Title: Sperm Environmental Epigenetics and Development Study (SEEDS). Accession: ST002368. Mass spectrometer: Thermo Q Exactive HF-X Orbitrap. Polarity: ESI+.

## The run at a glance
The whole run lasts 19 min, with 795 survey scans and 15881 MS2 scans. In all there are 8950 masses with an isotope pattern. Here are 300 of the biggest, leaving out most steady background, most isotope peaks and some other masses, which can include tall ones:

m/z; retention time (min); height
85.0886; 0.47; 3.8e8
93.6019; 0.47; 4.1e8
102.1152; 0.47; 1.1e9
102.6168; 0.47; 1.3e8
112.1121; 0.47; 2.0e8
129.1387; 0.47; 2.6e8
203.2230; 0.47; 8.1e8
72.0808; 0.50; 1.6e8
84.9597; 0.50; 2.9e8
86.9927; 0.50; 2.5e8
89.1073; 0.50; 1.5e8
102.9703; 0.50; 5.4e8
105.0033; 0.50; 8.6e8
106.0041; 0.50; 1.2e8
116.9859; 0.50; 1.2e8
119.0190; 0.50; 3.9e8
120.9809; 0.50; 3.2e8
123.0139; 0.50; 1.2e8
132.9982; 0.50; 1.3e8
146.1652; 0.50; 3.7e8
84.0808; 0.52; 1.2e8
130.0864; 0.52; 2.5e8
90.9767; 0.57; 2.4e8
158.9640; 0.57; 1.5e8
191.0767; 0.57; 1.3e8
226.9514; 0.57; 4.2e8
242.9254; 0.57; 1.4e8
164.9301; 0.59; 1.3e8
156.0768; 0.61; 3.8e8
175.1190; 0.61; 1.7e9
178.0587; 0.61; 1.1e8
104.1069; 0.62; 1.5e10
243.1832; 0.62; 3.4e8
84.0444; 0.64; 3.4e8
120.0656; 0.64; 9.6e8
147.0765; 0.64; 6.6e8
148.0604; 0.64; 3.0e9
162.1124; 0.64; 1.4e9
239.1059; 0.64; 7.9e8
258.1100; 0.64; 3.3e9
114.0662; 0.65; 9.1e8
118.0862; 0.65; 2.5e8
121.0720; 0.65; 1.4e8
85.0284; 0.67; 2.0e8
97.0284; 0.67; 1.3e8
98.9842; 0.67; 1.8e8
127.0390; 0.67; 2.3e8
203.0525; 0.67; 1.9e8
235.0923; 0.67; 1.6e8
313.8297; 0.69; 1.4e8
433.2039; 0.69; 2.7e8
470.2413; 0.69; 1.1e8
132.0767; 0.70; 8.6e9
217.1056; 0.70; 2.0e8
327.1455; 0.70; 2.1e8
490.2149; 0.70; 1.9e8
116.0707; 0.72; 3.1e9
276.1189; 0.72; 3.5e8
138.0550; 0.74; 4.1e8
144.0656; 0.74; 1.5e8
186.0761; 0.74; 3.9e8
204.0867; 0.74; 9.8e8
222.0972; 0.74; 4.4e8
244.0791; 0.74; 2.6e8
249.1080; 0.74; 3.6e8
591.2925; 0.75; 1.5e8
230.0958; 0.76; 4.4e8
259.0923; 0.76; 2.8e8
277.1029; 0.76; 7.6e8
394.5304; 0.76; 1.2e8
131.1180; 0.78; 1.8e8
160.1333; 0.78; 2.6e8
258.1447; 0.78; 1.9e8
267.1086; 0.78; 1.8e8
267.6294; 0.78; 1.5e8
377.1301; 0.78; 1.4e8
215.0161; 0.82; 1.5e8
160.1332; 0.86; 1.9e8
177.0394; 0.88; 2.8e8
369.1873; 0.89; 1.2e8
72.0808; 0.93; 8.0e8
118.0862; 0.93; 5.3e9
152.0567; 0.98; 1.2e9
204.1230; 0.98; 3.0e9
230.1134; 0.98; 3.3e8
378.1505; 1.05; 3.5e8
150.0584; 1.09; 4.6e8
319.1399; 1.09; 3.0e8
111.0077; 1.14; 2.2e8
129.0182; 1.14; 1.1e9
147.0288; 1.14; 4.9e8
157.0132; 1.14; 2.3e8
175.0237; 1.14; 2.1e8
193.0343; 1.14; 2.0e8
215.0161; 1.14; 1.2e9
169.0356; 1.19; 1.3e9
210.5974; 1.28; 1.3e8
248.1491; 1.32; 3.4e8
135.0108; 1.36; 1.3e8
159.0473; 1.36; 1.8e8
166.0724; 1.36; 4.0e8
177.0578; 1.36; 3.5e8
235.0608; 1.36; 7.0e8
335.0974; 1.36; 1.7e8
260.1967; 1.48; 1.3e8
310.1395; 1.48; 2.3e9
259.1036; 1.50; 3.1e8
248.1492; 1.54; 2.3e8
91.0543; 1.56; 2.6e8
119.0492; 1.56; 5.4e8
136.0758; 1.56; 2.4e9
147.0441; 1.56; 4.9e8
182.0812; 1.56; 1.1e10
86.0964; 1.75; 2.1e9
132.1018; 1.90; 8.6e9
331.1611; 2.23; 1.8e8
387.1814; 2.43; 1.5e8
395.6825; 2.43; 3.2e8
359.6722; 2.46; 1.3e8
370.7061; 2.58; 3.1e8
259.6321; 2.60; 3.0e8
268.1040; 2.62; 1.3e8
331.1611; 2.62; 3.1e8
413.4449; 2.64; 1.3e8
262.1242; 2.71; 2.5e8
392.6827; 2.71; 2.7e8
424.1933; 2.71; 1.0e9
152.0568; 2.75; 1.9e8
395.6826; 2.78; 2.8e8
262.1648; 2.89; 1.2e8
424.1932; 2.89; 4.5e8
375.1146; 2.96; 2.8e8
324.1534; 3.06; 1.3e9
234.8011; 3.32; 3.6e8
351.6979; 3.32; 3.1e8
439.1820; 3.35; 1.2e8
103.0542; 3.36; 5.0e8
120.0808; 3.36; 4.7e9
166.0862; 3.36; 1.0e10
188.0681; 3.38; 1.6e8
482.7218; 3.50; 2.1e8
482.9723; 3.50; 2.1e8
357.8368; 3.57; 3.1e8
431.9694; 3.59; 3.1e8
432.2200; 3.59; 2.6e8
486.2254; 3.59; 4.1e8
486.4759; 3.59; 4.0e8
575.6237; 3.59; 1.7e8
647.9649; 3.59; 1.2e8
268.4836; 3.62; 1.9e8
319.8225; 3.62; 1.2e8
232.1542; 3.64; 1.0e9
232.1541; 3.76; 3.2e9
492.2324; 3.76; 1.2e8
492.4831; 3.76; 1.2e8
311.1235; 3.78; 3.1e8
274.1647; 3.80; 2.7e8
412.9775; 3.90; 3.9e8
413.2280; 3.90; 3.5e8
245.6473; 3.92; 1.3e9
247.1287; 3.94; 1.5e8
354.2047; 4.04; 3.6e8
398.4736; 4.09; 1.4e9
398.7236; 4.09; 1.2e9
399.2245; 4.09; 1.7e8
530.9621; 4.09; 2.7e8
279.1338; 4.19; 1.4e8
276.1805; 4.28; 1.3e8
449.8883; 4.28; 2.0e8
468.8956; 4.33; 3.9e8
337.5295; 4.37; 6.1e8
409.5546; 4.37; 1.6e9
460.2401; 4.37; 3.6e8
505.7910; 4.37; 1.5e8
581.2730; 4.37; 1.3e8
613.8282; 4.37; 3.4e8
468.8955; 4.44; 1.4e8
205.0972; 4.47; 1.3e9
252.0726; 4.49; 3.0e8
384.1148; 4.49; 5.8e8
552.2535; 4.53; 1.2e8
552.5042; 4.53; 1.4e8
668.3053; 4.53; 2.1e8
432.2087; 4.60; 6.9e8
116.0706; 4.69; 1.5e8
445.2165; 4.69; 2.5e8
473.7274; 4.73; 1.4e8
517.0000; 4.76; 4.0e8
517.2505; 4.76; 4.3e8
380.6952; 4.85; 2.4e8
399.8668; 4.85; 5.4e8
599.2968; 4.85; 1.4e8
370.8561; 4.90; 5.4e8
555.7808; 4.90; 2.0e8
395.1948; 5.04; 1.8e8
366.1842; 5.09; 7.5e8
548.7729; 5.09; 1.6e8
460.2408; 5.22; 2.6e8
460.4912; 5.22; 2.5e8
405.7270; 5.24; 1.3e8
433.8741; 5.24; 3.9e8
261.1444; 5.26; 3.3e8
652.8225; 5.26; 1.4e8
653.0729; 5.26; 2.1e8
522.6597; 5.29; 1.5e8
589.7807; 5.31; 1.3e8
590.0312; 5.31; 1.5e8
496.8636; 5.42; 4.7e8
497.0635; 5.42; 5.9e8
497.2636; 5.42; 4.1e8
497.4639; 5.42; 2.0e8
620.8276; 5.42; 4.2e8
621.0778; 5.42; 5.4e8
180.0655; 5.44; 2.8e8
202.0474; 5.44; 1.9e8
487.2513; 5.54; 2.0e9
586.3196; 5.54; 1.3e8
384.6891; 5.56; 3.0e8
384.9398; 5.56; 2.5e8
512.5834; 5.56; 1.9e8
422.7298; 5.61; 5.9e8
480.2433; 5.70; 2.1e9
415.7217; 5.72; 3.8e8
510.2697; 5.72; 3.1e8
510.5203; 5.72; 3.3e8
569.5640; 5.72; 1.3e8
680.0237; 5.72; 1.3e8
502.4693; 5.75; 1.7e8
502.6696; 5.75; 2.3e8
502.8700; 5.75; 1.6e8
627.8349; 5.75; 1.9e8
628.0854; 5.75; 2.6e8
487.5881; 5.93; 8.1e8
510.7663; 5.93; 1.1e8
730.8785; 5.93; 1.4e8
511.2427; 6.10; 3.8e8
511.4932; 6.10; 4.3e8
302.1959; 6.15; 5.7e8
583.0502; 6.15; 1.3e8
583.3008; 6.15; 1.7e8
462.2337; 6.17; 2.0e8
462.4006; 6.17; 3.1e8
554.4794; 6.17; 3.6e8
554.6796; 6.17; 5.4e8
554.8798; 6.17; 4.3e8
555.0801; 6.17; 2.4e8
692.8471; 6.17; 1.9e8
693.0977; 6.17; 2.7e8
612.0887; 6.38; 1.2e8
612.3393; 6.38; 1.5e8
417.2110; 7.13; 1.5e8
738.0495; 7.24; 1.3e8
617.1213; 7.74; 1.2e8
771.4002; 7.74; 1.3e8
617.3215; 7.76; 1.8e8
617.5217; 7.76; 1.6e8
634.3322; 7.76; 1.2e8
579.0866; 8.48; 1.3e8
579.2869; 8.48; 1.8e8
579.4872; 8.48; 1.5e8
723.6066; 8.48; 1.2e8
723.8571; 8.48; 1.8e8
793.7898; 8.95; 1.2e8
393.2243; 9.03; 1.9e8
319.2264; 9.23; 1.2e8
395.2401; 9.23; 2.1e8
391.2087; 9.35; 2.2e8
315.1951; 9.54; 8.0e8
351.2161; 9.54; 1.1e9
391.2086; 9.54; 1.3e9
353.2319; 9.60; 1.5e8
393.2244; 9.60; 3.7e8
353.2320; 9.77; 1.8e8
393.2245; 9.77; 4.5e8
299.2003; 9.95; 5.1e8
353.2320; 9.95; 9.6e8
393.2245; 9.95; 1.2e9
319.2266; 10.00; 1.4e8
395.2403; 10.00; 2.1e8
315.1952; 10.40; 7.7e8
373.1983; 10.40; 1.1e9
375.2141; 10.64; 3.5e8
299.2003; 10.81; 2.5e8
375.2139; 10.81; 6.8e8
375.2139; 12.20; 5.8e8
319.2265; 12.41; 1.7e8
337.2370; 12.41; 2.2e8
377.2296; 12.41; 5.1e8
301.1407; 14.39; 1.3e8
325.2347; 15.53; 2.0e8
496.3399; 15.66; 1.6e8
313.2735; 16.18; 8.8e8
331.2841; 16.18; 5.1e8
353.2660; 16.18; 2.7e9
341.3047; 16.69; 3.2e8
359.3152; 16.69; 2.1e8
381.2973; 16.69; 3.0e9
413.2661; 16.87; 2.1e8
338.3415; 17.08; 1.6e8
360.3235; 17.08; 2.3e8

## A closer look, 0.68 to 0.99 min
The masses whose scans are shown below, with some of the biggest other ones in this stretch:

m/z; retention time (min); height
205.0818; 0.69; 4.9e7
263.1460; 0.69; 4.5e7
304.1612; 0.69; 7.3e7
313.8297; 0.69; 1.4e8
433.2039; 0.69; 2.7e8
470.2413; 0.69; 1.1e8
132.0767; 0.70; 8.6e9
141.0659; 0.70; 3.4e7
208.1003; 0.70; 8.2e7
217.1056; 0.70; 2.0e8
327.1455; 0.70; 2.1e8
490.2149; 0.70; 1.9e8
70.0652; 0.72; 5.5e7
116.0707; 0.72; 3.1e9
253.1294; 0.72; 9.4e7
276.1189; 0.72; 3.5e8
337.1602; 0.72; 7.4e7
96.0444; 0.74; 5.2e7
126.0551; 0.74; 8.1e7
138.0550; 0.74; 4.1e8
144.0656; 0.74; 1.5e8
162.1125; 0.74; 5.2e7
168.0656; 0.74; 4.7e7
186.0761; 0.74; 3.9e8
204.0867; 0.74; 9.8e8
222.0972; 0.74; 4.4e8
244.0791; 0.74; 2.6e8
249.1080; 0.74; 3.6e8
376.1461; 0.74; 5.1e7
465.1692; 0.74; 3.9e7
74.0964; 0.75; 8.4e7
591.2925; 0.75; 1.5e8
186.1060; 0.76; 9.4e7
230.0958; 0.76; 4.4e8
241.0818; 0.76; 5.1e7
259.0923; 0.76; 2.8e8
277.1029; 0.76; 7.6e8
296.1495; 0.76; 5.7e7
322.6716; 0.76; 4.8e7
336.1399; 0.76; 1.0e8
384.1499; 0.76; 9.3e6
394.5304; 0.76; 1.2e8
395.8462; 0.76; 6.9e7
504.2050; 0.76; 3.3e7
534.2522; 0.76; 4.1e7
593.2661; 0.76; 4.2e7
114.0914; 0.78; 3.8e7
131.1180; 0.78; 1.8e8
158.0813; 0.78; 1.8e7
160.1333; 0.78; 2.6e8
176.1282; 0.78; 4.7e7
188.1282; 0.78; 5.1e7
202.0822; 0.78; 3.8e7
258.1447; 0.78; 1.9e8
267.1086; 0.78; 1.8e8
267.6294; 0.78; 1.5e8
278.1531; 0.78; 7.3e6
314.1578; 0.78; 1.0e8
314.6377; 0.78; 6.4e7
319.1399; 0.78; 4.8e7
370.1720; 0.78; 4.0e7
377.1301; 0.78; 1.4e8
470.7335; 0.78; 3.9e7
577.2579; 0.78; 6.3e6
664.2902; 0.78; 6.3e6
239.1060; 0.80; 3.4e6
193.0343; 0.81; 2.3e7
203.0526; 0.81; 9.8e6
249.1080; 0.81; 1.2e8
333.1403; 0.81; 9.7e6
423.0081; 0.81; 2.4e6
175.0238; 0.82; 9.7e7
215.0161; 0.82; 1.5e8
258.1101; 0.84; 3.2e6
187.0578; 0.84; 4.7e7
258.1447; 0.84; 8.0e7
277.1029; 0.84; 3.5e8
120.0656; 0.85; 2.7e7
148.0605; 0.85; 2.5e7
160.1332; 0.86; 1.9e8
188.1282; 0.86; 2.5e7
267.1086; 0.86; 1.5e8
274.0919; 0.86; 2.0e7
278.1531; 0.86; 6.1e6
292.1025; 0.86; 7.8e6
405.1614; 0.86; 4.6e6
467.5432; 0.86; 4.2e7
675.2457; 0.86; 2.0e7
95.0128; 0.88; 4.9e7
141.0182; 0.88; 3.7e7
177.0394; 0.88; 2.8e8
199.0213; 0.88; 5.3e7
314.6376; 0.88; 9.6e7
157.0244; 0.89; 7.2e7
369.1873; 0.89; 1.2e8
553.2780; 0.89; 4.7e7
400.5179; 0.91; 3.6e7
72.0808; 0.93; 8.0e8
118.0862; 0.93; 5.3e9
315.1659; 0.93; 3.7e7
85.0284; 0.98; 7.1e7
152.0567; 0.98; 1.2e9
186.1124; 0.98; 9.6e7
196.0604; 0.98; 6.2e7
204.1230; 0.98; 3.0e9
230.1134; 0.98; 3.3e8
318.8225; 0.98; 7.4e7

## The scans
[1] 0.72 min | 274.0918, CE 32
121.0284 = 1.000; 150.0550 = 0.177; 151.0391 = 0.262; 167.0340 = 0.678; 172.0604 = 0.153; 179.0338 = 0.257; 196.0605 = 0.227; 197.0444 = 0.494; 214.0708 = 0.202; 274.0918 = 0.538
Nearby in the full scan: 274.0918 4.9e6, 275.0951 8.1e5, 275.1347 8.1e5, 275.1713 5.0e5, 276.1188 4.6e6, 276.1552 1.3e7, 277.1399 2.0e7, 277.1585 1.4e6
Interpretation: The ion is C11H16NO7+. Class: Organooxygen compounds.
Fragment ions: 121.0284: C7H5O2+; 150.0550: C8H8NO2+; 151.0391: C8H7O3+; 167.0340: C8H7O4+; 172.0604: C7H10NO4+; 179.0338: C9H7O4+; 196.0605: C9H10NO4+; 197.0444: C9H9O5+; 214.0708: C9H12NO5+; 274.0918: C11H16NO7+ (precursor)

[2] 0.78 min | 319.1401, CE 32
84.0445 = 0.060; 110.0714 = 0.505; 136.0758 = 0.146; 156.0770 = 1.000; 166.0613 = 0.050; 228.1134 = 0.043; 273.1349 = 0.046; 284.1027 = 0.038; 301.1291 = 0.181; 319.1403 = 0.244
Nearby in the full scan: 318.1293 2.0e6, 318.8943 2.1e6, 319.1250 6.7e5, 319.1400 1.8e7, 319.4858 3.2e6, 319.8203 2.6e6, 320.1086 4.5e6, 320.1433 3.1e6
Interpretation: [M+H]+ of C15H18N4O4; probably YH dipeptide, NC(Cc1ccc(O)cc1)C(=O)NC(Cc1cnc[nH]1)C(=O)O or a near isomer. Class: Carboxylic acids and derivatives.
Fragment ions: 84.0445: C4H6NO+; 110.0714: C5H8N3+; 136.0758: C8H10NO+; 156.0770: C6H10N3O2+; 166.0613: C7H8N3O2+; 228.1134: C13H14N3O+; 273.1349: C14H17N4O2+; 301.1291: C15H17N4O3+; 319.1403: C15H19N4O4+ (precursor)

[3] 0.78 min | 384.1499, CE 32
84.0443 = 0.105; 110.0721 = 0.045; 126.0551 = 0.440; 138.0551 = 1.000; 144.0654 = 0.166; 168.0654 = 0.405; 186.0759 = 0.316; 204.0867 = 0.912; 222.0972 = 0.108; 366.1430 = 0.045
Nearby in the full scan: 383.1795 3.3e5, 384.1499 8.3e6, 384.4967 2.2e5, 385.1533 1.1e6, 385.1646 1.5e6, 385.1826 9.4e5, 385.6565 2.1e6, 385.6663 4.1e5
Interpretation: [M+H]+ of C14H25NO11: Gal.beta.1-4GlcNAc, CC(=O)NC1C(O)OC(CO)C(OC2OC(CO)C(O)C(O)C2O)C1O, or an isomer much like it. Class: Organooxygen compounds.
Fragment ions: 84.0443: C4H6NO+; 126.0551: C6H8NO2+; 138.0551: C7H8NO2+; 144.0654: C6H10NO3+; 168.0654: C8H10NO3+; 186.0759: C8H12NO4+; 204.0867: C8H14NO5+; 222.0972: C8H16NO6+
Chance of each structure for C14H25NO11 [M+H]+: Gal.beta.1-4GlcNAc, CC(=O)NC1C(O)OC(CO)C(OC2OC(CO)C(O)C(O)C2O)C1O (0.28); Glycan Lacto-N-biose, CC(=O)NC1C(O)OC(CO)C(O)C1OC1OC(CO)C(O)C(O)C1O (0.14); beta-Galp-(1->6)-GlcNAcp, CC(=O)NC1C(O)OC(COC2OC(CO)C(O)C(O)C2O)C(O)C1O (0.07); beta-GalpNAc-(1->2)-Galp, CC(=O)NC1C(OC2C(O)OC(CO)C(O)C2O)OC(CO)C(O)C1O (0.03); other (0.48)

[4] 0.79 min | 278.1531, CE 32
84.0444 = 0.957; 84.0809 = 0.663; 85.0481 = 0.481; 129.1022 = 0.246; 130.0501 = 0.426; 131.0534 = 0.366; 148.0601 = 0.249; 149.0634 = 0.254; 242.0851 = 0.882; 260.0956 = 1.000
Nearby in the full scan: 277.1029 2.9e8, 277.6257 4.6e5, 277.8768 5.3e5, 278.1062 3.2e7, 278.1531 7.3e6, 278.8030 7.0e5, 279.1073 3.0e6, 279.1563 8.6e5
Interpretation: Best ion formula, uncertain: C11H22N3O5+. The selected precursor is its M+2 isotope peak. The spectrum may be mixed.

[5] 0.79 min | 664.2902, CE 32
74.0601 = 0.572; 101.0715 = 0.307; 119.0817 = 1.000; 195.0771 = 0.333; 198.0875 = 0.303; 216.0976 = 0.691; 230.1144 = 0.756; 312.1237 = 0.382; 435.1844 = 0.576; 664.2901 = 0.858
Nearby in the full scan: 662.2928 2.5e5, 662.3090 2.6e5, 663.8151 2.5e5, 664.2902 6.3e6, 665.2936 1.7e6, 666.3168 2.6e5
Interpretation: Low-mass fragments fit 119.0817 C4H11N2O2+, 101.0715 C4H9N2O+, 74.0601 C3H8NO+. No confident formula. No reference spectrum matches.

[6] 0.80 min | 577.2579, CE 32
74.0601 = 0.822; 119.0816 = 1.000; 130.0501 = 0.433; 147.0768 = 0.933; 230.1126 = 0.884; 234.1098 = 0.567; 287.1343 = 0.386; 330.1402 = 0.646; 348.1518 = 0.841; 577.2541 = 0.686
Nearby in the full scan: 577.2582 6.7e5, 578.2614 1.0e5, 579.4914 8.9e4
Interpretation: Low-mass fragments fit 147.0768 C5H11N2O3+, 130.0501 C5H8NO3+, 119.0816 C4H11N2O2+, 74.0601 C3H8NO+. Ranked ion formulas (unconfirmed): C23H42N2NaO13+, score 0.17. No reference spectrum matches.

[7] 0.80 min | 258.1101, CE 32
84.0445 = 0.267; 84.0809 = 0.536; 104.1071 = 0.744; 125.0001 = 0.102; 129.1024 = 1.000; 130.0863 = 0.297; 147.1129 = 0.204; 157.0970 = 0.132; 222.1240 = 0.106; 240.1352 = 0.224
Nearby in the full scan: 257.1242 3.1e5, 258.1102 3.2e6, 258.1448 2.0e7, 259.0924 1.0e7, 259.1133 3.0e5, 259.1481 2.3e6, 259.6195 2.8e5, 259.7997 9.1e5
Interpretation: The ion is C8H21NO6P+. Class: Glycerophospholipids. The spectrum may be mixed.
Fragment ions: 84.0445: C4H6NO+; 84.0809: C5H10N+; 104.1071: C5H14NO+; 125.0001: C2H6O4P+; 130.0863: C6H12NO2+

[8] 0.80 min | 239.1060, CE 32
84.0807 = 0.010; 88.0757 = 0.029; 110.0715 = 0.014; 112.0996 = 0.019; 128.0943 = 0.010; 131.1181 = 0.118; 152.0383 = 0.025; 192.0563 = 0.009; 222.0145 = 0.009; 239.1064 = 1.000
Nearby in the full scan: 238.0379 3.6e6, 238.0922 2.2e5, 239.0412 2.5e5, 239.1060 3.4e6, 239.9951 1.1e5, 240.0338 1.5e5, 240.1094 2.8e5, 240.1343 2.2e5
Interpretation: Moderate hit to 4-(2-Hydroxyethyl)-1-piperazineethanesulfonic acid, O=S(=O)([O-])CCN1CC[NH+](CCO)CC1; C8H18N2O4S as [M+H]+. The formula is firmer than the structure. Class: Diazinanes.
Fragment ions: 84.0807: C5H10N+; 88.0757: C4H10NO+; 131.1181: C6H15N2O+; 152.0383: C4H10NO3S+; 239.1064: C8H19N2O4S+ (precursor)

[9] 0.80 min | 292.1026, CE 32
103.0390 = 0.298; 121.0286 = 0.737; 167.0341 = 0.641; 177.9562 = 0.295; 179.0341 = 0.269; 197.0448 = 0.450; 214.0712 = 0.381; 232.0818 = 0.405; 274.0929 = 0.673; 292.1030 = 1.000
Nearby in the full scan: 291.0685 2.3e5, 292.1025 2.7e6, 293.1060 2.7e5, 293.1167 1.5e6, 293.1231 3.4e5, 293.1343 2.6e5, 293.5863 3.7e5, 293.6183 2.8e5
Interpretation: The ion is C11H18NO8+. Class: Organooxygen compounds.
Fragment ions: 103.0390: C4H7O3+; 121.0286: C7H5O2+; 167.0341: C8H7O4+; 179.0341: C9H7O4+; 197.0448: C9H9O5+; 214.0712: C9H12NO5+; 232.0818: C9H14NO6+; 274.0929: C11H16NO7+; 292.1030: C11H18NO8+ (precursor)

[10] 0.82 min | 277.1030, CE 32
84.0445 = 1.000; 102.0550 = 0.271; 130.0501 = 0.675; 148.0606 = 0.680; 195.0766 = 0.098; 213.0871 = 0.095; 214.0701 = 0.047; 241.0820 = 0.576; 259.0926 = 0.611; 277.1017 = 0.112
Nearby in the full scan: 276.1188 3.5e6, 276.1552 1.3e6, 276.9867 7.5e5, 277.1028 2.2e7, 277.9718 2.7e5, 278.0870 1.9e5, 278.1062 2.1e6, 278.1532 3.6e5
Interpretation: Ion C10H17N2O7+, likely [M+H]+ of C10H16N2O7; structure open. Class: Carboxylic acids and derivatives.
Fragment ions: 84.0445: C4H6NO+; 102.0550: C4H8NO2+; 130.0501: C5H8NO3+; 148.0606: C5H10NO4+; 195.0766: C9H11N2O3+; 213.0871: C9H13N2O4+; 241.0820: C10H13N2O5+; 259.0926: C10H15N2O6+; 277.1017: C10H17N2O7+ (precursor)
Chance of each structure for C10H16N2O7 [M+H]+: Glu-glu, NC(CCC(=O)O)C(=O)NC(CCC(=O)O)C(=O)O (0.19); .gamma.-Glutamyl-L-glutamic Acid, NC(CCC(=O)NC(CCC(=O)O)C(=O)O)C(=O)O (0.04); other (0.77)

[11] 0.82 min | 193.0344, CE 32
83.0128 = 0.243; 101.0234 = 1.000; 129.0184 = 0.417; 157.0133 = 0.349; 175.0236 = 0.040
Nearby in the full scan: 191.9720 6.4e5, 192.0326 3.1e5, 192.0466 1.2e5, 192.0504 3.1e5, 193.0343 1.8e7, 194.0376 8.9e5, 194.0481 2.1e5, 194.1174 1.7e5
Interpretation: Ion C6H9O7+, likely [M+H]+ of C6H8O7; structure open. Class: Carboxylic acids and derivatives.
Fragment ions: 83.0128: C4H3O2+; 101.0234: C4H5O3+; 129.0184: C5H5O4+; 157.0133: C6H5O5+; 175.0236: C6H7O6+
Chance of each structure for C6H8O7 [M+H]+: 3-hydroxypropane-1,1,3-tricarboxylic acid, O=C(O)C(O)CC(C(=O)O)C(=O)O (0.12); Isocitric acid, O=C(O)CC(C(=O)O)C(O)C(=O)O (0.12); 2-(formyloxymethyl)-3-hydroxybutanedioic acid, O=COCC(C(=O)O)C(O)C(=O)O (0.07); Citric acid, O=C(O)CC(O)(CC(=O)O)C(=O)O (0.07); 5-dehydro-4-deoxy-glucaric acid, O=C(O)C(=O)CC(O)C(O)C(=O)O (0.06); other (0.56)

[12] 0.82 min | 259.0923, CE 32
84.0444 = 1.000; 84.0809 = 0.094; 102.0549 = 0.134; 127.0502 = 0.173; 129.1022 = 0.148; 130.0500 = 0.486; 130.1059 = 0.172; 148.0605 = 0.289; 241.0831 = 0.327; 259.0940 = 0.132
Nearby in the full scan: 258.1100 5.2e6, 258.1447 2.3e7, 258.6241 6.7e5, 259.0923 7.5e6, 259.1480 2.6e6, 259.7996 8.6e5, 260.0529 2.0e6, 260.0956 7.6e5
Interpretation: Tentatively Glu-glu, NC(CCC(=O)O)C(=O)NC(CCC(=O)O)C(=O)O or a related isomer (C10H16N2O7, [M+H-H2O]+). Class: Carboxylic acids and derivatives.
Fragment ions: 84.0444: C4H6NO+; 84.0809: C5H10N+; 102.0549: C4H8NO2+; 127.0502: C5H7N2O2+; 129.1022: C6H13N2O+; 130.0500: C5H8NO3+; 148.0605: C5H10NO4+; 259.0940: C10H15N2O6+ (precursor)
Chance of each structure: Glu-glu, NC(CCC(=O)O)C(=O)NC(CCC(=O)O)C(=O)O as [M+H-H2O]+ (0.33); PyroGlu-Glu, O=C(O)CCC(NC(=O)C1CCC(=O)N1)C(=O)O as [M+H]+ (0.17); .gamma.-Glutamyl-L-glutamic Acid, NC(CCC(=O)NC(CCC(=O)O)C(=O)O)C(=O)O as [M+H-H2O]+ (0.08); other (0.42)

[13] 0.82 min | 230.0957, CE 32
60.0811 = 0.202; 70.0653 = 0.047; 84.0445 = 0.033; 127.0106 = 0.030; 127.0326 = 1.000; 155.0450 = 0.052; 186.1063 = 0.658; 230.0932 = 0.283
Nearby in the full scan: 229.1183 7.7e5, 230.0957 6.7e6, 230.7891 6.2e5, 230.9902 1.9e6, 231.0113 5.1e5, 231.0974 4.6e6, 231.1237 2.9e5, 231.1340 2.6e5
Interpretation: Mass differences fit CO2 to 186.1063. Low-mass fragments fit 60.0811 C3H10N+. No confident formula. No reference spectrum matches.

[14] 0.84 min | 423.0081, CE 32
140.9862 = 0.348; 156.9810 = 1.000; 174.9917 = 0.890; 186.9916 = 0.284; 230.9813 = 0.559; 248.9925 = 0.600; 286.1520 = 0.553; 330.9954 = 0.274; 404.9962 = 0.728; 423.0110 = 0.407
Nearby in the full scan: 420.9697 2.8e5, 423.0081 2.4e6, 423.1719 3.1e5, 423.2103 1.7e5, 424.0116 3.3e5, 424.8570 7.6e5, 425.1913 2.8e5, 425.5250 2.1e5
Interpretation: No confident formula. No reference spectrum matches.

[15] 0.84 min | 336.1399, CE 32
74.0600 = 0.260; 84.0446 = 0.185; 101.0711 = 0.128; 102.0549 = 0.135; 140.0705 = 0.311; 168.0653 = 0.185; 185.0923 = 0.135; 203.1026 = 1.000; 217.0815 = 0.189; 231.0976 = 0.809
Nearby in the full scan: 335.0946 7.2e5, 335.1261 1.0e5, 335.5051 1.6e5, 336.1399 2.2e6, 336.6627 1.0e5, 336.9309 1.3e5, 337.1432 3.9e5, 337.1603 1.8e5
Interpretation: Tentatively Thr-Glu-Ser, CC(O)C(N)C(=O)NC(CCC(=O)O)C(=O)NC(CO)C(=O)O or a related isomer (C12H21N3O8, [M+H]+). Class: Polypeptides.
Fragment ions: 74.0600: C3H8NO+; 84.0446: C4H6NO+; 101.0711: C4H9N2O+; 102.0549: C4H8NO2+; 140.0705: C7H10NO2+; 168.0653: C8H10NO3+; 185.0923: C8H13N2O3+; 203.1026: C8H15N2O4+; 217.0815: C8H13N2O5+; 231.0976: C9H15N2O5+
Chance of each structure for C12H21N3O8 [M+H]+: Thr-Glu-Ser, CC(O)C(N)C(=O)NC(CCC(=O)O)C(=O)NC(CO)C(=O)O (0.38); other (0.62)

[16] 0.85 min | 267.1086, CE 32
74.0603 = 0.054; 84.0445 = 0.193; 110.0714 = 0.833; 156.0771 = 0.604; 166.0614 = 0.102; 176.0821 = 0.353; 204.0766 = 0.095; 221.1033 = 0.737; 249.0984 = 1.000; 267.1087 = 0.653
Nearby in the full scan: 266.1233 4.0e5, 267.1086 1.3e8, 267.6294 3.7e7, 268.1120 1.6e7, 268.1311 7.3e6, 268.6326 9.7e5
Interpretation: Tentatively O=C1CCC(C(=O)NC(Cc2cnc[nH]2)C(=O)O)N1 or a related isomer (C11H14N4O4, [M+H]+). Class: Carboxylic acids and derivatives.
Fragment ions: 74.0603: C3H8NO+; 84.0445: C4H6NO+; 110.0714: C5H8N3+; 156.0771: C6H10N3O2+; 166.0614: C7H8N3O2+; 176.0821: C9H10N3O+; 204.0766: C10H10N3O2+; 221.1033: C10H13N4O2+; 249.0984: C11H13N4O3+; 267.1087: C11H15N4O4+ (precursor)

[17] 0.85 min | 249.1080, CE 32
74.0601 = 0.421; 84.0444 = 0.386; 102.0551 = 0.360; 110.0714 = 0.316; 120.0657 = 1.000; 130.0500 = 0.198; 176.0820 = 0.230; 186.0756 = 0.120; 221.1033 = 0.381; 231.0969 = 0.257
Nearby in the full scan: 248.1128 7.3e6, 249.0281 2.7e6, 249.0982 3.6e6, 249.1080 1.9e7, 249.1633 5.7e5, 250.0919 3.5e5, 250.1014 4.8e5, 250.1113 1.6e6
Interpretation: Formula C9H16N2O6, ion [M+H]+. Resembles Glu-Thr (C(CC(N)C(=O)NC(C(=O)O)C(C)O)C(=O)O) but not peak for peak; possibly an isomer. (Organic acids and derivatives > Carboxylic acids and derivatives).
Fragment ions: 74.0601: C3H8NO+; 84.0444: C4H6NO+; 102.0551: C4H8NO2+; 120.0657: C4H10NO3+; 130.0500: C5H8NO3+; 231.0969: C9H15N2O5+

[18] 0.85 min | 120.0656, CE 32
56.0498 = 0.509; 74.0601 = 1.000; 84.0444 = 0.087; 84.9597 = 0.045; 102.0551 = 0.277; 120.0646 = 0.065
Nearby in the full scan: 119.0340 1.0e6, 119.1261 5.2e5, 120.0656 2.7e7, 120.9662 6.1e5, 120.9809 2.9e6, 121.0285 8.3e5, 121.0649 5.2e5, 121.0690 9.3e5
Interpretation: The ion is C4H10NO3+. Class: Carboxylic acids and derivatives.
Fragment ions: 56.0498: C3H6N+; 74.0601: C3H8NO+; 84.0444: C4H6NO+; 102.0551: C4H8NO2+; 120.0646: C4H10NO3+ (precursor)

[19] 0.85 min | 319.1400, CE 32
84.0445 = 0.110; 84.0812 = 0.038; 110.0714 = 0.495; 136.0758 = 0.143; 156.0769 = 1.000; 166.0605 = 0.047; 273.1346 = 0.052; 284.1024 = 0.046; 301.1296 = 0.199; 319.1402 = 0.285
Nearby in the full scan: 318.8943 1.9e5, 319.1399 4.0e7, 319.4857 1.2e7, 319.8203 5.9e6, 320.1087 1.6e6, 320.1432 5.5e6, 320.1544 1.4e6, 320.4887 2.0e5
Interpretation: [M+H]+ of C15H18N4O4; probably YH dipeptide, NC(Cc1ccc(O)cc1)C(=O)NC(Cc1cnc[nH]1)C(=O)O or a near isomer. Class: Carboxylic acids and derivatives.
Fragment ions: 84.0445: C4H6NO+; 110.0714: C5H8N3+; 136.0758: C8H10NO+; 156.0769: C6H10N3O2+; 166.0605: C7H8N3O2+; 273.1346: C14H17N4O2+; 284.1024: C15H14N3O3+; 301.1296: C15H17N4O3+; 319.1402: C15H19N4O4+ (precursor)

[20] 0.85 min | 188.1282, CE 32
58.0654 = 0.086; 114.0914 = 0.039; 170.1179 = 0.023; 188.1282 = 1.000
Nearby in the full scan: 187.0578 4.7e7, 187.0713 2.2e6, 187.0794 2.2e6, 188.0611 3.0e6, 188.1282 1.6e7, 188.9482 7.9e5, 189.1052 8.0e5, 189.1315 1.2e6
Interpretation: The ion is C9H18NO3+.
Fragment ions: 58.0654: C3H8N+; 114.0914: C6H12NO+; 170.1179: C9H16NO2+; 188.1282: C9H18NO3+ (precursor)

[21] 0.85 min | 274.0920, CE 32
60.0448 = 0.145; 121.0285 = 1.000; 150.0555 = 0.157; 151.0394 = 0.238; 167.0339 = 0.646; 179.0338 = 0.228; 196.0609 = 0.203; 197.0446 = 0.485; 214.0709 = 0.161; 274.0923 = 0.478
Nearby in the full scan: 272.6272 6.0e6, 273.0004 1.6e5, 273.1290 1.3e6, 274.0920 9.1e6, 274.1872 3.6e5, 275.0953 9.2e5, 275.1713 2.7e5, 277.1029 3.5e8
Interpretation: The ion is C11H16NO7+. Class: Organooxygen compounds.
Fragment ions: 60.0448: C2H6NO+; 121.0285: C7H5O2+; 150.0555: C8H8NO2+; 151.0394: C8H7O3+; 167.0339: C8H7O4+; 179.0338: C9H7O4+; 196.0609: C9H10NO4+; 197.0446: C9H9O5+; 214.0709: C9H12NO5+; 274.0923: C11H16NO7+ (precursor)

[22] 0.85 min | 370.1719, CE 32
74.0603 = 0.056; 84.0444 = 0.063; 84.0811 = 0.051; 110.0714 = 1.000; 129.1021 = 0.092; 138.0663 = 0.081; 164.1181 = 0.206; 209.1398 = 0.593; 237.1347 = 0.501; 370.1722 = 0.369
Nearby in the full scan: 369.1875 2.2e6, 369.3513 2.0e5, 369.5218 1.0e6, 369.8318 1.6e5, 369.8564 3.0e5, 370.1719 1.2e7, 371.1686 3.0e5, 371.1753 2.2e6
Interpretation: Tentatively CC(C)C(NC(=O)C(N)Cc1cnc[nH]1)C(=O)NC(CC(=O)O)C(=O)O or a related isomer (C15H23N5O6, [M+H]+). Class: Polypeptides.
Fragment ions: 74.0603: C3H8NO+; 84.0444: C4H6NO+; 84.0811: C5H10N+; 110.0714: C5H8N3+; 129.1021: C6H13N2O+; 138.0663: C6H8N3O+; 164.1181: C9H14N3+; 209.1398: C10H17N4O+; 237.1347: C11H17N4O2+; 370.1722: C15H24N5O6+ (precursor)

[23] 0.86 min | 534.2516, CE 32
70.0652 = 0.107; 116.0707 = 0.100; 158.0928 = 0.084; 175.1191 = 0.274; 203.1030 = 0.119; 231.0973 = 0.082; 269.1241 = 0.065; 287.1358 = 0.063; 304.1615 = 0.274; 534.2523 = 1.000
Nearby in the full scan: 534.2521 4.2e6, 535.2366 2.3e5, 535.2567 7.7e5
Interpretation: Ion C20H36N7O10+, likely [M+H]+ of C20H35N7O10; structure open. Class: Polypeptides.
Fragment ions: 70.0652: C4H8N+; 116.0707: C5H10NO2+; 158.0928: C6H12N3O2+; 175.1191: C6H15N4O2+; 203.1030: C8H15N2O4+; 231.0973: C9H15N2O5+; 287.1358: C11H19N4O5+; 304.1615: C11H22N5O5+; 534.2523: C20H36N7O10+ (precursor)
Chance of each structure for C20H35N7O10 [M+H]+: CC(O)C(N)C(=O)NC(CCC(=O)O)C(=O)NC(CCC(=O)O)C(=O)NC(CCCNC(=N)N)C(=O)O (in silico) (0.18); other (0.82)

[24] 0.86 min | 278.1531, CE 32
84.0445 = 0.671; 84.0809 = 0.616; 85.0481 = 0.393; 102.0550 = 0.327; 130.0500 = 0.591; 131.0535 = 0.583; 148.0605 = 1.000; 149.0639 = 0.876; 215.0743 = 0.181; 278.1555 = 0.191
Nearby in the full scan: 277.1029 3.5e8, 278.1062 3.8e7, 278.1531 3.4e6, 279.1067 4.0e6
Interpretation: Low-mass fragments fit 130.0500 C5H8NO3+, 102.0550 C4H8NO2+, 84.0809 C5H10N+, 84.0445 C4H6NO+. Possible markers: 84.0809 (lysine or pipecolate immonium), 84.0445 (glutamate or glutamine fragment). No confident formula. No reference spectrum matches. The spectrum may be mixed.

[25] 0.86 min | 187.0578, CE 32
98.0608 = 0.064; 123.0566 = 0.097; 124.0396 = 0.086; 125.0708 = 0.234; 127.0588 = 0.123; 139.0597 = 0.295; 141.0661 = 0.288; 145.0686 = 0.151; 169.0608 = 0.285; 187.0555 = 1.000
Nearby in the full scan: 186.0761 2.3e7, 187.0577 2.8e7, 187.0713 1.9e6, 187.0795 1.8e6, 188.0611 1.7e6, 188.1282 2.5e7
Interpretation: Low-mass fragments fit 141.0661 C6H9N2O2+. No confident formula. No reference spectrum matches.

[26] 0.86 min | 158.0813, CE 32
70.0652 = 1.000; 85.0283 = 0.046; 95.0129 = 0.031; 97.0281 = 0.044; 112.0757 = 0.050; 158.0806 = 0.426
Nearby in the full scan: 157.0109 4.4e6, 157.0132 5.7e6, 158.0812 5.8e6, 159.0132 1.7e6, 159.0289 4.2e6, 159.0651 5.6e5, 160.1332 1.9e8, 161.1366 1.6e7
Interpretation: The ion is C7H12NO3+. Class: Carboxylic acids and derivatives. This scan alone may not settle the call.
Fragment ions: 70.0652: C4H8N+; 85.0283: C4H5O2+; 97.0281: C5H5O2+; 112.0757: C6H10NO+; 158.0806: C7H12NO3+ (precursor)

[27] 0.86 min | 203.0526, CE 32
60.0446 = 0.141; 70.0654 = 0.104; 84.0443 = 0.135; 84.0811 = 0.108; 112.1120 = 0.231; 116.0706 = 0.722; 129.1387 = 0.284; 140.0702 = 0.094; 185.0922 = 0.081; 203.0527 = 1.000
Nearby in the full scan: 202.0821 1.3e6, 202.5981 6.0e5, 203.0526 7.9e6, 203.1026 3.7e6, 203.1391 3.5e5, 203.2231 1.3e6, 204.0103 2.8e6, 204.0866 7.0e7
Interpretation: Low-mass fragments fit 84.0443 C4H6NO+, 60.0446 C2H6NO+. Possible markers: 84.0443 (glutamate or glutamine fragment). No confident formula. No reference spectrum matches.

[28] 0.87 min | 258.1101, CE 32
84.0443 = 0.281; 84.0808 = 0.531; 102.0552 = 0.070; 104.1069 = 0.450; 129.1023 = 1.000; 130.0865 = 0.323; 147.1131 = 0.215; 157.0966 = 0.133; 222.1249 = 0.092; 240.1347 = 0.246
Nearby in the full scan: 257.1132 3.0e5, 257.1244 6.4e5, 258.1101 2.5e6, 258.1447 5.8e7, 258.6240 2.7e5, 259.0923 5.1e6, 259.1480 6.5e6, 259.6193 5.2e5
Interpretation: The ion is C8H21NO6P+. The spectrum may be mixed.

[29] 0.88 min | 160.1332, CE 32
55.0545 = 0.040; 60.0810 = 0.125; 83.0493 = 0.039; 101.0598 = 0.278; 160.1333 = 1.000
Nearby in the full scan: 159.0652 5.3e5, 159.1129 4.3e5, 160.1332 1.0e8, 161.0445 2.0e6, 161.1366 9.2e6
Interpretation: The ion is C8H18NO2+.
Fragment ions: 55.0545: C4H7+; 60.0810: C3H10N+; 83.0493: C5H7O+; 101.0598: C5H9O2+; 160.1333: C8H18NO2+ (precursor)

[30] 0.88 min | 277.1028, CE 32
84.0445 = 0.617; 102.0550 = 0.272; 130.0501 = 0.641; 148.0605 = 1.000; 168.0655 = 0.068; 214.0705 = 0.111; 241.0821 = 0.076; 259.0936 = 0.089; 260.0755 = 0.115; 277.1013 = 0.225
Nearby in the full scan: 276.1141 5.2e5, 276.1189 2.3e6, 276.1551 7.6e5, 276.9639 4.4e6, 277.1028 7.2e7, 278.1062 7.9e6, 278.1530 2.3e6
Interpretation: .gamma.-Glutamyl-L-glutamic Acid, C10H16N2O7, [M+H]+, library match (level 2). SMILES NC(CCC(=O)NC(CCC(=O)O)C(=O)O)C(=O)O. Compound class: Organic acids and derivatives / Carboxylic acids and derivatives.
Fragment ions: 84.0445: C4H6NO+; 102.0550: C4H8NO2+; 130.0501: C5H8NO3+; 148.0605: C5H10NO4+; 168.0655: C8H10NO3+; 214.0705: C9H12NO5+; 241.0821: C10H13N2O5+; 259.0936: C10H15N2O6+; 277.1013: C10H17N2O7+ (precursor)

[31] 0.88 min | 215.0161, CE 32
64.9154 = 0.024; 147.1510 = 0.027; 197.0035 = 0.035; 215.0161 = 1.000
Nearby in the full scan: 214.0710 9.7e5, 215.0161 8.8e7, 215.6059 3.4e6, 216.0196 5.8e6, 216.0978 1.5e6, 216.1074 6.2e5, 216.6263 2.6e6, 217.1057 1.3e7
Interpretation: Elutes with scan 11, and together they fit one molecule, C6H8O7, as [M+H]+ there and [M+Na]+ here. So this ion is probably C6H8NaO7+.

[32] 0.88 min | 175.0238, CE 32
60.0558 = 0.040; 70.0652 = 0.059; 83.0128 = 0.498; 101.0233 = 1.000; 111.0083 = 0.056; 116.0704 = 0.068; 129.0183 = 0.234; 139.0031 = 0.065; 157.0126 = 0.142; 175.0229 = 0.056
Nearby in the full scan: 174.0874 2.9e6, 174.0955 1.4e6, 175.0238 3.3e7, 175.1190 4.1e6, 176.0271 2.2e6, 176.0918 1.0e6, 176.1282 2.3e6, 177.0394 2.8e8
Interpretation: Elutes with scan 11, and together they fit one molecule, C6H8O7, as [M+H]+ there and [M+H-H2O]+ here. That would make the ion C6H7O6+.
Fragment ions: 83.0128: C4H3O2+; 101.0233: C4H5O3+; 111.0083: C5H3O3+; 129.0183: C5H5O4+; 157.0126: C6H5O5+; 175.0229: C6H7O6+ (precursor)

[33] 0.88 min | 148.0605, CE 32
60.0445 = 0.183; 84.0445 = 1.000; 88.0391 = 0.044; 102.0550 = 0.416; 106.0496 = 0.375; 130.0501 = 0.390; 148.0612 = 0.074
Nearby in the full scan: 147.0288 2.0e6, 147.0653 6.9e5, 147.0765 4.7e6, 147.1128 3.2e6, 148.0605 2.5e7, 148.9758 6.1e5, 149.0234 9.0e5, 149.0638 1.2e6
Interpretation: The ion is C5H10NO4+. Class: Carboxylic acids and derivatives. Possibly formed in the source.
Fragment ions: 60.0445: C2H6NO+; 84.0445: C4H6NO+; 88.0391: C3H6NO2+; 102.0550: C4H8NO2+; 106.0496: C3H8NO3+; 130.0501: C5H8NO3+; 148.0612: C5H10NO4+ (precursor)

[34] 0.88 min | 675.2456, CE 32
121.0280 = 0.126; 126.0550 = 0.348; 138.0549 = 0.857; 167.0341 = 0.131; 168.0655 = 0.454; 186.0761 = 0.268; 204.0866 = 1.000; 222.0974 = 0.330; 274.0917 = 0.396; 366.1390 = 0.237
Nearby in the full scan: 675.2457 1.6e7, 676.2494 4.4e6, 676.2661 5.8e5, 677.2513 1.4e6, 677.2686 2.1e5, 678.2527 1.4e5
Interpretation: Level 2: 3'-SLN | C25H42N2O19 | [M+H]+ | CC(=O)NC1C(O)OC(CO)C(OC2OC(CO)C(O)C(OC3(C(=O)O)CC(O)C(NC(C)=O)C(C(O)C(O)CO)O3)C2O)C1O The spectrum does not separate it from 6'-SLN (CC(=O)NC1C(O)OC(CO)C(OC2OC(COC3(C(=O)O)CC(O)C(NC(C)=O)C(C(O)C(O)CO)O3)C(O)C(O)C2O)C1O). Belongs to Organic oxygen compounds / Organooxygen compounds.
Fragment ions: 121.0280: C7H5O2+; 126.0550: C6H8NO2+; 138.0549: C7H8NO2+; 167.0341: C8H7O4+; 168.0655: C8H10NO3+; 186.0761: C8H12NO4+; 204.0866: C8H14NO5+; 222.0974: C8H16NO6+; 274.0917: C11H16NO7+; 366.1390: C14H24NO10+

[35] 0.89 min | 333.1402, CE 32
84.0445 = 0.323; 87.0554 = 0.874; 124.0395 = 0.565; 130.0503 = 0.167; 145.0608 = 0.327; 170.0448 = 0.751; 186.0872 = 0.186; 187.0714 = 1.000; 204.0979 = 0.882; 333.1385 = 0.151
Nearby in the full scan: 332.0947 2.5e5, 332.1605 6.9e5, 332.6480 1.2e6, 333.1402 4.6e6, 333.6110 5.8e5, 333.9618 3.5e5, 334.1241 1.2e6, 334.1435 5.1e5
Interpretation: Ion C12H21N4O7+, likely [M+H]+ of C12H20N4O7; structure open. Class: Carboxylic acids and derivatives.
Fragment ions: 84.0445: C4H6NO+; 87.0554: C3H7N2O+; 124.0395: C6H6NO2+; 130.0503: C5H8NO3+; 145.0608: C5H9N2O3+; 170.0448: C7H8NO4+; 186.0872: C7H12N3O3+; 187.0714: C7H11N2O4+; 204.0979: C7H14N3O4+; 333.1385: C12H21N4O7+ (precursor)
Chance of each structure for C12H20N4O7 [M+H]+: CC(NC(=O)C(CC(N)=O)NC(=O)CCC(N)C(=O)O)C(=O)O (in silico) (0.11); other (0.89)

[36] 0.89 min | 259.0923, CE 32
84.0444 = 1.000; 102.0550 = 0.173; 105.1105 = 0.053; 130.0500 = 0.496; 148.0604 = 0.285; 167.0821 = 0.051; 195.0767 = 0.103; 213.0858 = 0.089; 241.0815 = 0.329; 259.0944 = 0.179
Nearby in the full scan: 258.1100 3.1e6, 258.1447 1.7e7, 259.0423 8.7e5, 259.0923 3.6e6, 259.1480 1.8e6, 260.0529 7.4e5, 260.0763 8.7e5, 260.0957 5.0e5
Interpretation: Tentatively Glu-glu, NC(CCC(=O)O)C(=O)NC(CCC(=O)O)C(=O)O or a related isomer (C10H16N2O7, [M+H-H2O]+). Class: Carboxylic acids and derivatives. The spectrum may be mixed.
Fragment ions: 84.0444: C4H6NO+; 102.0550: C4H8NO2+; 130.0500: C5H8NO3+; 148.0604: C5H10NO4+; 167.0821: C8H11N2O2+; 195.0767: C9H11N2O3+; 241.0815: C10H13N2O5+; 259.0944: C10H15N2O6+ (precursor)
Chance of each structure: Glu-glu, NC(CCC(=O)O)C(=O)NC(CCC(=O)O)C(=O)O as [M+H-H2O]+ (0.34); PyroGlu-Glu, O=C(O)CCC(NC(=O)C1CCC(=O)N1)C(=O)O as [M+H]+ (0.17); .gamma.-Glutamyl-L-glutamic Acid, NC(CCC(=O)NC(CCC(=O)O)C(=O)O)C(=O)O as [M+H-H2O]+ (0.08); other (0.41)

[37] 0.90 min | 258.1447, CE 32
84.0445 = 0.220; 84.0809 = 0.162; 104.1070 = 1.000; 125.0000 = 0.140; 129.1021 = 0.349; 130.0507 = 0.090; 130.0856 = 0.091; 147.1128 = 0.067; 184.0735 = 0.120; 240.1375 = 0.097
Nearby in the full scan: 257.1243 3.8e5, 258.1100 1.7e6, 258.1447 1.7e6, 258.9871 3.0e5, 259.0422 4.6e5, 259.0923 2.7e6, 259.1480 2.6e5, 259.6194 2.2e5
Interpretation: Best ion formula, uncertain: C11H20N3O4+. The spectrum may be mixed.
Fragment ions: 84.0445: C4H6NO+; 84.0809: C5H10N+; 104.1070: C5H14NO+; 129.1021: C6H13N2O+; 130.0507: C5H8NO3+; 130.0856: C6H12NO2+; 147.1128: C6H15N2O2+
Chance of each structure for C11H19N3O4 [M+H]+: PyroGlu-Lys, NCCCCC(NC(=O)C1CCC(=O)N1)C(=O)O (0.30); other (0.70)

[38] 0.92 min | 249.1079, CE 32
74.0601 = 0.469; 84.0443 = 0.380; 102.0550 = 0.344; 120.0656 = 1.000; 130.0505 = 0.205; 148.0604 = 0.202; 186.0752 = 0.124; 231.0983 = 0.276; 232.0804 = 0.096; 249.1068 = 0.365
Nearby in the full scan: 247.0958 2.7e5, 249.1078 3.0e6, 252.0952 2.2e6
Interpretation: [M+H]+ of C9H16N2O6, probably gamma-glutamylthreonine, CC(O)C(NC(=O)CCC(N)C(=O)O)C(=O)O. Class: Carboxylic acids and derivatives.
Fragment ions: 74.0601: C3H8NO+; 84.0443: C4H6NO+; 102.0550: C4H8NO2+; 120.0656: C4H10NO3+; 130.0505: C5H8NO3+; 148.0604: C5H10NO4+; 231.0983: C9H15N2O5+; 249.1068: C9H17N2O6+ (precursor)
Chance of each structure for C9H16N2O6 [M+H]+: gamma-glutamylthreonine, CC(O)C(NC(=O)CCC(N)C(=O)O)C(=O)O (0.77); other (0.23)

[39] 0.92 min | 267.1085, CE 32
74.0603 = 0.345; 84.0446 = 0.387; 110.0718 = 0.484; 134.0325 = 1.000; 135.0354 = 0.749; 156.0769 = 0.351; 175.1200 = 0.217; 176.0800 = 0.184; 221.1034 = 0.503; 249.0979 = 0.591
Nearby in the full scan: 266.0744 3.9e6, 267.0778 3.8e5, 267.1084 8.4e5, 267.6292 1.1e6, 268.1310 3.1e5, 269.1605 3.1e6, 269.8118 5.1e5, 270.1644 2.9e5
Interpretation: Ion C11H15N4O4+, likely [M+H]+ of C11H14N4O4; structure open. Class: Carboxylic acids and derivatives. The spectrum may be mixed.
Fragment ions: 74.0603: C3H8NO+; 84.0446: C4H6NO+; 110.0718: C5H8N3+; 156.0769: C6H10N3O2+; 221.1034: C10H13N4O2+; 249.0979: C11H13N4O3+

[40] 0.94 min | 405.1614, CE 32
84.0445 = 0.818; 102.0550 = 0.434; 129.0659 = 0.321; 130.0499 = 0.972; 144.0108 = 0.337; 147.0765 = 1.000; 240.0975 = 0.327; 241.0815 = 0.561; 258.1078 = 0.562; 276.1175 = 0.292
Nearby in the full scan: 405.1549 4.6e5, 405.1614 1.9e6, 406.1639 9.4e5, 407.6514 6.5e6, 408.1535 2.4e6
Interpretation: Low-mass fragments fit 147.0765 C5H11N2O3+, 130.0499 C5H8NO3+, 129.0659 C5H9N2O2+, 102.0550 C4H8NO2+, 84.0445 C4H6NO+. Possible markers: 84.0445 (glutamate or glutamine fragment). No confident formula. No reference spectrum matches.

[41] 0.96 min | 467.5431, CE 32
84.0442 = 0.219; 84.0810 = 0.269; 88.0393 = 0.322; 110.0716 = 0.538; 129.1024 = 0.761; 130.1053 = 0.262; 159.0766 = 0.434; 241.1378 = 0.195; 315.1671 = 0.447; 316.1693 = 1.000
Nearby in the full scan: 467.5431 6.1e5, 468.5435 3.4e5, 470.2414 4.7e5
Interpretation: Reads as multiply charged ion. Another ion of the same compound would help confirm this.

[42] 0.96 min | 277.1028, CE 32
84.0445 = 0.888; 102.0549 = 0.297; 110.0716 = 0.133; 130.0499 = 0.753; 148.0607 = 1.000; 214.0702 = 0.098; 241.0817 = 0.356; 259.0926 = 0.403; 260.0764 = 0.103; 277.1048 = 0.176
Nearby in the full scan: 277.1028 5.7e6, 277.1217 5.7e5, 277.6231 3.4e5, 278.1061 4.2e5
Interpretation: Tentatively Glu-glu, NC(CCC(=O)O)C(=O)NC(CCC(=O)O)C(=O)O or a related isomer (C10H16N2O7, [M+H]+). Class: Carboxylic acids and derivatives.
Fragment ions: 84.0445: C4H6NO+; 102.0549: C4H8NO2+; 130.0499: C5H8NO3+; 148.0607: C5H10NO4+; 214.0702: C9H12NO5+; 241.0817: C10H13N2O5+; 259.0926: C10H15N2O6+; 260.0764: C10H14NO7+; 277.1048: C10H17N2O7+ (precursor)

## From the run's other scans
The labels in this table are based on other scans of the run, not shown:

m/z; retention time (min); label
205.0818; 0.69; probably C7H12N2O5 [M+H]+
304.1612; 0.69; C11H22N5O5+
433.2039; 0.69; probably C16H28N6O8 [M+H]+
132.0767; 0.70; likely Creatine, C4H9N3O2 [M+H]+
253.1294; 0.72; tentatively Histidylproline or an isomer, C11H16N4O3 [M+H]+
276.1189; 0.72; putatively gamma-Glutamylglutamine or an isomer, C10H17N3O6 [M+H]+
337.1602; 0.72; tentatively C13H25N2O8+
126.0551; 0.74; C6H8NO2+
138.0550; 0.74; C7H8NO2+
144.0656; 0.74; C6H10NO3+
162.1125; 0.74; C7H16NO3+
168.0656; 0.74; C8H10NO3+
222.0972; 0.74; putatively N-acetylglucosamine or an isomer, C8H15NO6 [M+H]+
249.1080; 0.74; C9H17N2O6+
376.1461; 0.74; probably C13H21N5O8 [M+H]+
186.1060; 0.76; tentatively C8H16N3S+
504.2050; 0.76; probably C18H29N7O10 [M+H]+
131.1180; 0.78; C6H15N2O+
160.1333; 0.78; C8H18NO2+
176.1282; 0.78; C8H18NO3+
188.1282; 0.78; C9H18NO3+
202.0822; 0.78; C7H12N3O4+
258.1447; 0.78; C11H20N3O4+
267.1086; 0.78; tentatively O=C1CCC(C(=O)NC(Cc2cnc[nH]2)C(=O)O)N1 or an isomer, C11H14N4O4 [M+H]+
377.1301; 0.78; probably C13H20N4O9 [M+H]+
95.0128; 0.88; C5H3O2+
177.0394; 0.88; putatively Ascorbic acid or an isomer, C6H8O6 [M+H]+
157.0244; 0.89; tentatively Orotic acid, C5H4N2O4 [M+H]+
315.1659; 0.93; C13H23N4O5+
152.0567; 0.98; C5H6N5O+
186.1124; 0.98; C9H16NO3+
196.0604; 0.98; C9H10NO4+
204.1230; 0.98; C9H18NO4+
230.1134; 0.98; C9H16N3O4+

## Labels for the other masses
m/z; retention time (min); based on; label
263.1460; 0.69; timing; probably [2M+H]+ of the molecule that gives 132.0767 (likely Creatine)
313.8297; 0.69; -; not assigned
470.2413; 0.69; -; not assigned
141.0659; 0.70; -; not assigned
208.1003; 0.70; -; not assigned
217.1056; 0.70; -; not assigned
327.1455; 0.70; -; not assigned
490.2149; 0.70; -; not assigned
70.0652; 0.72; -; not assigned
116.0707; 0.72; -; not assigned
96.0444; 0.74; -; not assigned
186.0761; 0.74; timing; probably [M+H-2H2O]+ of the molecule that gives 222.0972 (putatively N-acetylglucosamine or an isomer)
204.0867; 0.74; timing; probably [M+H-H2O]+ of the molecule that gives 222.0972 (putatively N-acetylglucosamine or an isomer)
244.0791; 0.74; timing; probably [M+Na]+ of the molecule that gives 222.0972 (putatively N-acetylglucosamine or an isomer)
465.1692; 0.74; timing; probably [2M+Na]+ of the molecule that gives 222.0972 (putatively N-acetylglucosamine or an isomer)
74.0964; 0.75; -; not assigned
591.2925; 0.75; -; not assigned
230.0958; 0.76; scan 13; not assigned
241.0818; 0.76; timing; probably [M+H-2H2O]+ of the molecule that gives 259.0923 (tentatively Glu-glu or an isomer)
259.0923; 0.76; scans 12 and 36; tentatively Glu-glu or an isomer, C10H16N2O7 [M+H-H2O]+
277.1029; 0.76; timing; probably [M+H]+ of the molecule that gives 259.0923 (tentatively Glu-glu or an isomer)
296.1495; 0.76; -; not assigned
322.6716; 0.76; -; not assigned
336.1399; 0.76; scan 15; tentatively Thr-Glu-Ser or an isomer, C12H21N3O8 [M+H]+
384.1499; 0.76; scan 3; Gal.beta.1-4GlcNAc or an isomer, C14H25NO11 [M+H]+
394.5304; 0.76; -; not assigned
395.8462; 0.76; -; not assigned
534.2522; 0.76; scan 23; probably C20H35N7O10 [M+H]+
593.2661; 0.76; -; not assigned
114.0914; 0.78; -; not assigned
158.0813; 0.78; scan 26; probably C7H12NO3+
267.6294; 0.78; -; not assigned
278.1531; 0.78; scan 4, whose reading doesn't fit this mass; not assigned
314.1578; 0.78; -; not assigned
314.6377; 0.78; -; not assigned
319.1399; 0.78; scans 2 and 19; likely YH dipeptide or an isomer, C15H18N4O4 [M+H]+
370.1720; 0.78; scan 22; tentatively CC(C)C(NC(=O)C(N)Cc1cnc[nH]1)C(=O)NC(CC(=O)O)C(=O)O or an isomer, C15H23N5O6 [M+H]+
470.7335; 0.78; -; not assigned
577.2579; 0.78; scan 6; not assigned
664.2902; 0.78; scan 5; not assigned
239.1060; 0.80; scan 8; tentatively 4-(2-Hydroxyethyl)-1-piperazineethanesulfonic acid or an isomer, C8H18N2O4S [M+H]+, usually a lab contaminant
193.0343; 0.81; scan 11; probably C6H8O7 [M+H]+
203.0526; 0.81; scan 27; not assigned
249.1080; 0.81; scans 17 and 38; likely gamma-glutamylthreonine, C9H16N2O6 [M+H]+
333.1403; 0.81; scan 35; probably C12H20N4O7 [M+H]+
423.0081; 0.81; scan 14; not assigned
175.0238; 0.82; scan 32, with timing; probably [M+H-H2O]+ of the molecule that gives 193.0343 (C6H8O7)
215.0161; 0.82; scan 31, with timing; probably [M+Na]+ of the molecule that gives 193.0343 (C6H8O7)
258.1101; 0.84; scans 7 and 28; C8H21NO6P+ (the spectrum may be mixed)
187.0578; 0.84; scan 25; not assigned
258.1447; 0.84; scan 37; tentatively C11H20N3O4+ (the spectrum may be mixed)
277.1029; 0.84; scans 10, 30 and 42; putatively .gamma.-Glutamyl-L-glutamic Acid, C10H16N2O7 [M+H]+
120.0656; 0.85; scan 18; C4H10NO3+
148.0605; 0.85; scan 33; C5H10NO4+
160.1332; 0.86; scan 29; C8H18NO2+
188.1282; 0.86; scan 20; C9H18NO3+
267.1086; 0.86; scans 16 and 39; tentatively O=C1CCC(C(=O)NC(Cc2cnc[nH]2)C(=O)O)N1 or an isomer, C11H14N4O4 [M+H]+
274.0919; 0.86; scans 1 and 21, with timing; C11H16NO7+, probably an in-source fragment of the molecule that gives 675.2457 (putatively 3'-SLN or an isomer)
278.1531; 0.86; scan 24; not assigned
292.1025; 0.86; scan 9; C11H18NO8+
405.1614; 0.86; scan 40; not assigned
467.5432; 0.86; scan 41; probably a multiply charged ion
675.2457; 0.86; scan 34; putatively 3'-SLN or an isomer, C25H42N2O19 [M+H]+
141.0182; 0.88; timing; probably [M+H-2H2O]+ of the molecule that gives 177.0394 (putatively Ascorbic acid or an isomer)
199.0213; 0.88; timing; probably [M+Na]+ of the molecule that gives 177.0394 (putatively Ascorbic acid or an isomer)
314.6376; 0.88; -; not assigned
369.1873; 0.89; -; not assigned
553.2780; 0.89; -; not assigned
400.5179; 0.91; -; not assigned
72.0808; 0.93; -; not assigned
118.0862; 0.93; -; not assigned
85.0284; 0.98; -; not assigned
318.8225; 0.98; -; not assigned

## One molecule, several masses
- At 0.70 min, 2 masses probably come from one molecule, likely Creatine (C4H9N3O2): 132.0767 [M+H]+ and 263.1460 [2M+H]+.
- At 0.74 min, 5 masses probably come from one molecule, putatively N-acetylglucosamine or an isomer (C8H15NO6): 222.0972 [M+H]+, 244.0791 [M+Na]+, 204.0867 [M+H-H2O]+, 186.0761 [M+H-2H2O]+ and 465.1692 [2M+Na]+.
- At 0.76 min, 3 masses probably come from one molecule, tentatively Glu-glu or an isomer (C10H16N2O7): 259.0923 [M+H-H2O]+, 277.1029 [M+H]+ and 241.0818 [M+H-2H2O]+.
- At 0.81 min, 3 masses probably come from one molecule, C6H8O7: 193.0343 [M+H]+, 215.0161 [M+Na]+ and 175.0238 [M+H-H2O]+.
- At 0.86 min, 2 masses probably come from one molecule, putatively 3'-SLN or an isomer (C25H42N2O19): 675.2457 [M+H]+ and 274.0919 fragment.
- At 0.88 min, 3 masses probably come from one molecule, putatively Ascorbic acid or an isomer (C6H8O6): 177.0394 [M+H]+, 199.0213 [M+Na]+ and 141.0182 [M+H-2H2O]+.